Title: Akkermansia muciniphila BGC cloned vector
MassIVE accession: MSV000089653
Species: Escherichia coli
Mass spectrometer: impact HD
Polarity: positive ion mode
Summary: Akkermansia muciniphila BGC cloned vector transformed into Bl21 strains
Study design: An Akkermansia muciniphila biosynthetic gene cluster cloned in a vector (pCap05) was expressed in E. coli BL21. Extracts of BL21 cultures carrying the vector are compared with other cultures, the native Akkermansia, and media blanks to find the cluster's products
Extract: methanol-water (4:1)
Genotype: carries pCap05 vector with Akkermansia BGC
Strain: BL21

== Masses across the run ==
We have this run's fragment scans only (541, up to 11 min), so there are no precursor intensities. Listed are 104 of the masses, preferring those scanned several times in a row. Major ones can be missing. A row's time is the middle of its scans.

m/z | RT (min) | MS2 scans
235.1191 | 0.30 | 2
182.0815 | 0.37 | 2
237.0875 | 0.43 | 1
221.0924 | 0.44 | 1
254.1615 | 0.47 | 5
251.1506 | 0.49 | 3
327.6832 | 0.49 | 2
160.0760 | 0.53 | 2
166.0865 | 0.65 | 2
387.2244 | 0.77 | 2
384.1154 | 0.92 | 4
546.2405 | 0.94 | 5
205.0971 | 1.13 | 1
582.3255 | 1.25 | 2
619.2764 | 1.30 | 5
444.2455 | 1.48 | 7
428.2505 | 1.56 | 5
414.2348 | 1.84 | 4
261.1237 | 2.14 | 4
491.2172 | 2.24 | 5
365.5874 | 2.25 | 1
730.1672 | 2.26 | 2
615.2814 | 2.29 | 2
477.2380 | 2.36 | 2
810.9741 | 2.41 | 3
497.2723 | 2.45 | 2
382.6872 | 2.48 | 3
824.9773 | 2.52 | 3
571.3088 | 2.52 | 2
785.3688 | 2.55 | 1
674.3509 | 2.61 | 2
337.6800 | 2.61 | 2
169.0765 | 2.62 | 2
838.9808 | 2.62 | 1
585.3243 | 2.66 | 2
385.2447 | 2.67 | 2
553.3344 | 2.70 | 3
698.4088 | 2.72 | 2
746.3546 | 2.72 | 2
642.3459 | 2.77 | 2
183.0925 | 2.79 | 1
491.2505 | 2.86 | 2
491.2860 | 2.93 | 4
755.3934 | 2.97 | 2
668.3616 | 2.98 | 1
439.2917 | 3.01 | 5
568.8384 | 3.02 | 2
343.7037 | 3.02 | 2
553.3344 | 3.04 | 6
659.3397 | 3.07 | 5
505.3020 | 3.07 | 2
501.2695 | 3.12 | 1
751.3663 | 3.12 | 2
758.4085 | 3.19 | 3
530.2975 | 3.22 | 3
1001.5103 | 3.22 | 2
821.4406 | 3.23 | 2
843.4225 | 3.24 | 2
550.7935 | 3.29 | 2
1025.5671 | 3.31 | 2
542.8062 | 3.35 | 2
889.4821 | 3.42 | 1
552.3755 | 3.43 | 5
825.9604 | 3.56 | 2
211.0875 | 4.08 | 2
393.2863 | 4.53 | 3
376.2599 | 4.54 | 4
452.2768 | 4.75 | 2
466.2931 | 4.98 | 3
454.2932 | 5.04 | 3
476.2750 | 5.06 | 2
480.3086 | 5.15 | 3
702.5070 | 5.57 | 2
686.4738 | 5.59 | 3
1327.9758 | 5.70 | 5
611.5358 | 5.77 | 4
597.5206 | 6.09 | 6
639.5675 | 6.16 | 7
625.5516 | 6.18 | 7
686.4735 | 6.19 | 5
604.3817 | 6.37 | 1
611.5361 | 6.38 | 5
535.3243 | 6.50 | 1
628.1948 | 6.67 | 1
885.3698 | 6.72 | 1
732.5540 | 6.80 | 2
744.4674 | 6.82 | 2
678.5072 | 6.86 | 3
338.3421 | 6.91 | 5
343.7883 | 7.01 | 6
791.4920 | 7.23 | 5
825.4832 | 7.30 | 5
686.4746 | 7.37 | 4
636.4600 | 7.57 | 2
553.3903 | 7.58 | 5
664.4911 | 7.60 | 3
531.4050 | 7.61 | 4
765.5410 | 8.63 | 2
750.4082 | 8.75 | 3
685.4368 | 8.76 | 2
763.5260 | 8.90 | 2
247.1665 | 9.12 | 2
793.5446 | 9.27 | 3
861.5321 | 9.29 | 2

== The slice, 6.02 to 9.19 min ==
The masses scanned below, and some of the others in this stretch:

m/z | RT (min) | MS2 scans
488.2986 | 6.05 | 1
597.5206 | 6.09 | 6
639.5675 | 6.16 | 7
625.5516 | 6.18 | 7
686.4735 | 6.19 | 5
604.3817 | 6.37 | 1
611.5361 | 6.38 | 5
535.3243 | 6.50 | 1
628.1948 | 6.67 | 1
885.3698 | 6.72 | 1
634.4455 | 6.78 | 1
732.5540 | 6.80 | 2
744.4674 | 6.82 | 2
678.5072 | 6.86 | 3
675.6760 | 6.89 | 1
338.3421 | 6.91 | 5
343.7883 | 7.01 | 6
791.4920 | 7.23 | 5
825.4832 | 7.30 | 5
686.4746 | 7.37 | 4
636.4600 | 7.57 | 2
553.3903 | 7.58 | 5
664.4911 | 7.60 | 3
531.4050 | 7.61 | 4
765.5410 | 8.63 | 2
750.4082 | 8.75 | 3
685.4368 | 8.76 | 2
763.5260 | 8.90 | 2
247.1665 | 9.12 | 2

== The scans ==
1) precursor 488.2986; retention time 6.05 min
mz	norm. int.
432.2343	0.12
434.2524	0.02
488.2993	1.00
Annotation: Tentative composition C26H43NNaO6+. A better scan would help confirm this.

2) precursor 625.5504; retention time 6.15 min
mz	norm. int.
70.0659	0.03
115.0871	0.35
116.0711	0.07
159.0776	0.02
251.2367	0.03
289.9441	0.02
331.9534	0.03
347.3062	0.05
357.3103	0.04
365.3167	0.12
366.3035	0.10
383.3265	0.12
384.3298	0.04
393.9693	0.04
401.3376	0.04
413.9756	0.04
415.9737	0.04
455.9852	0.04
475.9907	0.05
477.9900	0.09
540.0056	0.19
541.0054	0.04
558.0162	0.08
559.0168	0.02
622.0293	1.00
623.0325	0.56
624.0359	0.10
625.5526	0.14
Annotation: Ion formula C37H73N2O5+; adduct and structure open. Much of the strong signal is not assigned to this ion.

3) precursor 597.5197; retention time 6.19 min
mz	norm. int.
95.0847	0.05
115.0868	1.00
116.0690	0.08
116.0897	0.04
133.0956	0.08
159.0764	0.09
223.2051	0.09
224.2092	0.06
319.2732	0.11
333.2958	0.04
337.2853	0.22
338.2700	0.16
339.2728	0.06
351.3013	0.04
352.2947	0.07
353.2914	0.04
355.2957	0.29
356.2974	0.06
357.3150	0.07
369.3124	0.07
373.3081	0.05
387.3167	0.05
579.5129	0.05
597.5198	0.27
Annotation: C35H69N2O5+; most likely C35H68N2O5 as [M+H]+. No structure assigned. Confidence 0.97. Class: Carboxylic acids and derivatives.
Ranked candidates for C35H68N2O5 [M+H]+: CCCCCCCCCCCCC(CC(=O)NC(CCCN)C(=O)O)OC(=O)CCCCCCCCCCCC(C)C (in silico): 7% | CC(C)CCCCCCCCCCCC(=O)OC(CCCCCCCCCC(C)C)CC(=O)NC(CCCN)C(=O)O (in silico): 5% | none of these: 88%
Peak assignments: m/z 115.0868 C5H11N2O+ | m/z 159.0764 C6H11N2O3+ | m/z 337.2853 C20H37N2O2+ | m/z 338.2700 C20H36NO3+ | m/z 355.2957 C20H39N2O3+ | m/z 369.3124 C21H41N2O3+ | m/z 373.3081 C20H41N2O4+ | m/z 579.5129 C35H67N2O4+ (loss of H2O) | m/z 597.5198 C35H69N2O5+ (precursor)

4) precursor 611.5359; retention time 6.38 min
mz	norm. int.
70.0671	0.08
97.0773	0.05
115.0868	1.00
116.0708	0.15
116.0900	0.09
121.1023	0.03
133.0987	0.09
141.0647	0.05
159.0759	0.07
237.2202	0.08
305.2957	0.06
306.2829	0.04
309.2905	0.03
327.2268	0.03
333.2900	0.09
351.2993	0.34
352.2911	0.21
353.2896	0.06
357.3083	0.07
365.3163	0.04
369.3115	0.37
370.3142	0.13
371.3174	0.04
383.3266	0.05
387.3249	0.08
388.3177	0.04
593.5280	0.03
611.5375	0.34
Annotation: [M+H]+ of C36H70N2O5; a weak lead is 5-amino-2-(9-undecanoyloxyicosanoylamino)pentanoic acid, CCCCCCCCCCCC(CCCCCCCC(=O)NC(CCCN)C(=O)O)OC(=O)CCCCCCCCCC or something close to it. Confidence 0.52. Class: Carboxylic acids and derivatives. A better scan would help confirm this.
Peak assignments: m/z 115.0868 C5H11N2O+ | m/z 116.0708 C5H10NO2+ | m/z 159.0759 C6H11N2O3+ | m/z 305.2957 C20H37N2+ | m/z 333.2900 C21H37N2O+ | m/z 365.3163 C22H41N2O2+ | m/z 369.3115 C21H41N2O3+ | m/z 383.3266 C22H43N2O3+ | m/z 611.5375 C36H71N2O5+ (precursor)

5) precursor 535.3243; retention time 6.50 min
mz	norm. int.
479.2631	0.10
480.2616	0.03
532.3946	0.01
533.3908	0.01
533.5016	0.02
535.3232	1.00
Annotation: Tentative composition C28H48NaO8+. Confidence 0.85.
Peak assignments: m/z 479.2631 C24H40NaO8+ (loss of C4H8) | m/z 535.3232 C28H48NaO8+ (precursor)

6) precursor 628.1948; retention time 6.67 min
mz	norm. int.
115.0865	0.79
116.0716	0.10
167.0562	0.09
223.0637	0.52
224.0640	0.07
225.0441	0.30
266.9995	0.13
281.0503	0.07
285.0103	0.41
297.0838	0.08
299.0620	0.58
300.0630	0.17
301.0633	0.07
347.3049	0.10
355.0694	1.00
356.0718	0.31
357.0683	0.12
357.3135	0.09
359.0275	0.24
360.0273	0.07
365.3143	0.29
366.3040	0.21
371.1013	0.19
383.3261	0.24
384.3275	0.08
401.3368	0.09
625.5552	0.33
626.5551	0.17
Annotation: Reads as siloxane background ion. A better scan would help confirm this. Confidence 0.93.

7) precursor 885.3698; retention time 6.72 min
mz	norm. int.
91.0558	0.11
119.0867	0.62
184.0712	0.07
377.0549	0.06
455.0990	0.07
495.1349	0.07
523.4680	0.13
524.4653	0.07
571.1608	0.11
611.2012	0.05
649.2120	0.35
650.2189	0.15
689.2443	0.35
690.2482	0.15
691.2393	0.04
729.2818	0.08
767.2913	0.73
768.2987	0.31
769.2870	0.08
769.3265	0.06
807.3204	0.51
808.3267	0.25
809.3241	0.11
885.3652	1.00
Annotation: Tentatively CC(C)(c1ccccc1)c1ccc(OP2(=O)OCC3(CO2)COP(=O)(Oc2ccc(C(C)(C)c4ccccc4)cc2C(C)(C)c2ccccc2)OC3)c(C(C)(C)c2ccccc2)c1 (C53H58O8P2, [M+H]+). Confidence 0.54.
Ranked candidates for C53H58O8P2 [M+H]+: CC(C)(c1ccccc1)c1ccc(OP2(=O)OCC3(CO2)COP(=O)(Oc2ccc(C(C)(C)c4ccccc4)cc2C(C)(C)c2ccccc2)OC3)c(C(C)(C)c2ccccc2)c1: 54% | none of these: 46%
Peak assignments: m/z 119.0867 C9H11+ | m/z 377.0549 C14H19O8P2+ | m/z 495.1349 C23H29O8P2+ | m/z 571.1608 C36H29O3P2+ | m/z 611.2012 C39H32O5P+ | m/z 649.2120 C35H39O8P2+ | m/z 650.2189 C35H40O8P2+• | m/z 689.2443 C38H43O8P2+ | m/z 691.2393 C41H41O6P2+ | m/z 768.2987 C44H50O8P2+• | m/z 769.2870 C47H47O6P2+ | m/z 807.3204 C47H53O8P2+ (loss of C6H6) | m/z 885.3652 C53H59O8P2+ (precursor)

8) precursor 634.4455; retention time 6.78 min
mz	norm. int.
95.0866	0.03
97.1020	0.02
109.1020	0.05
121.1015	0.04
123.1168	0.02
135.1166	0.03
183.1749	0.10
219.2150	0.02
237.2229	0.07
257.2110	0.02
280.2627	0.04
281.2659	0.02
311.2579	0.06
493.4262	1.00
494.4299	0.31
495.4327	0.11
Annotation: Fragments are those of a phosphatidylethanolamine. Mass fits PE 28:1, C33H64NO8P, as [M+H]+.
Peak assignments: m/z 109.1020 C8H13+ | m/z 121.1015 C9H13+ | m/z 183.1749 C12H23O+ | m/z 237.2229 C16H29O+ | m/z 311.2579 C19H35O3+ | m/z 493.4262 C31H57O4+

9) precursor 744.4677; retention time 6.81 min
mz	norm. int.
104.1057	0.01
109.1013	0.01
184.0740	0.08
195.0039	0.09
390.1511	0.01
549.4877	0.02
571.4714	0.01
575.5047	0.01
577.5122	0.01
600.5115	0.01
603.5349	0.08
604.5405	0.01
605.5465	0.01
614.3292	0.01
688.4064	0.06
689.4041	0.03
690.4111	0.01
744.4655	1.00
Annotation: Losses from the precursor: C4H8 to 688.4064. Fragments with one fitting formula: 109.1013 C8H13+. No confident formula. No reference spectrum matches.

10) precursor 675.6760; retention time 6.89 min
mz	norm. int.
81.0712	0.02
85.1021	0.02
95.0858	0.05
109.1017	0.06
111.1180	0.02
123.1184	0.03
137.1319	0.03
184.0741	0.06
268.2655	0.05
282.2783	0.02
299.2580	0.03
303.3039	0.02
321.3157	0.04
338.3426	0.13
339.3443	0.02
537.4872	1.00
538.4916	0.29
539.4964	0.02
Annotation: Ion formula C44H87N2O2+; adduct and structure open. Much of the strong signal is not assigned to this ion.

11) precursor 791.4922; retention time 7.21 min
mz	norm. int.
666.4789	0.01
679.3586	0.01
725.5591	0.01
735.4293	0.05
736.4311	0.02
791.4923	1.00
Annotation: Tentative composition C42H72NaO12+. Confidence 0.62.
Peak assignments: m/z 735.4293 C38H64NaO12+ (loss of C4H8) | m/z 791.4923 C42H72NaO12+ (precursor)

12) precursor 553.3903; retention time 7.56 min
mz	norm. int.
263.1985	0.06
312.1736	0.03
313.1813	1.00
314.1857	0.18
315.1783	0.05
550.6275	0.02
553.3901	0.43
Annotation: C30H58NaO5S+; most likely C30H58O5S as [M+Na]+. No structure assigned. Confidence 0.71.
Ranked candidates for C30H58O5S [M+Na]+: Didodecyl 3,3'-sulphinylbispropionate, CCCCCCCCCCCCOC(=O)CC[S+]([O-])CCC(=O)OCCCCCCCCCCCC: 37% | none of these: 63%
Peak assignments: m/z 263.1985 C15H28NaO2+ | m/z 313.1813 C15H30NaO3S+ | m/z 553.3901 C30H58NaO5S+ (precursor)

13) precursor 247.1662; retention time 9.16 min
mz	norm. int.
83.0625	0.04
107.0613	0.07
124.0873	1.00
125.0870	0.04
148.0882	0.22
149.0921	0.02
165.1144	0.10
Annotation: Tentative composition C12H19N6+. Confidence 0.74.
Peak assignments: m/z 107.0613 C6H7N2+ | m/z 124.0873 C6H10N3+ | m/z 148.0882 C8H10N3+ (loss of C4H9N3) | m/z 165.1144 C8H13N4+ (loss of C4H6N2)

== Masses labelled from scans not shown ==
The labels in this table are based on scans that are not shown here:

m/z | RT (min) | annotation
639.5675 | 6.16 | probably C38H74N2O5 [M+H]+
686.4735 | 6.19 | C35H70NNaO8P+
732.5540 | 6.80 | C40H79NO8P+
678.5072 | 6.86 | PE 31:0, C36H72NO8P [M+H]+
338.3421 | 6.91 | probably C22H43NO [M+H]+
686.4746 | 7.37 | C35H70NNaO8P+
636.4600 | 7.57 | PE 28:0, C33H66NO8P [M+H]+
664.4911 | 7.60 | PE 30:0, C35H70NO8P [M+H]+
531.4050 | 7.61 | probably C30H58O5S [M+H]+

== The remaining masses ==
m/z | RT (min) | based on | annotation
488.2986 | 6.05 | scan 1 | tentatively C26H43NNaO6+
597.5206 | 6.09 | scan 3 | probably C35H68N2O5 [M+H]+
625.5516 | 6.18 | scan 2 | probably C37H73N2O5+ (the spectrum may be mixed)
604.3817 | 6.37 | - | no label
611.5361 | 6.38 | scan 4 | tentatively 5-amino-2-(9-undecanoyloxyicosanoylamino)pentanoic acid or an isomer, C36H70N2O5 [M+H]+
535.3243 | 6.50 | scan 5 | tentatively C28H48NaO8+
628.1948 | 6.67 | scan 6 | probably a siloxane background ion
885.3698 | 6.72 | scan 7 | tentatively CC(C)(c1ccccc1)c1ccc(OP2(=O)OCC3(CO2)COP(=O)(Oc2ccc(C(C)(C)c4ccccc4)cc2C(C)(C)c2ccccc2)OC3)c(C(C)(C)c2ccccc2)c1, C53H58O8P2 [M+H]+, usually a lab contaminant
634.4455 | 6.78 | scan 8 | PE 28:1, C33H64NO8P [M+H]+
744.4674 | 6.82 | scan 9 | no label
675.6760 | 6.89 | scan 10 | probably C44H87N2O2+ (the spectrum may be mixed)
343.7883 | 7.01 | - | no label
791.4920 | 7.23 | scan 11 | tentatively C42H72NaO12+
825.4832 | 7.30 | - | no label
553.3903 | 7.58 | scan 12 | probably C30H58O5S [M+Na]+
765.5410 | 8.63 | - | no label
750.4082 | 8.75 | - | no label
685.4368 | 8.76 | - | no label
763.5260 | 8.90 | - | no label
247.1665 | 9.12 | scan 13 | tentatively C12H19N6+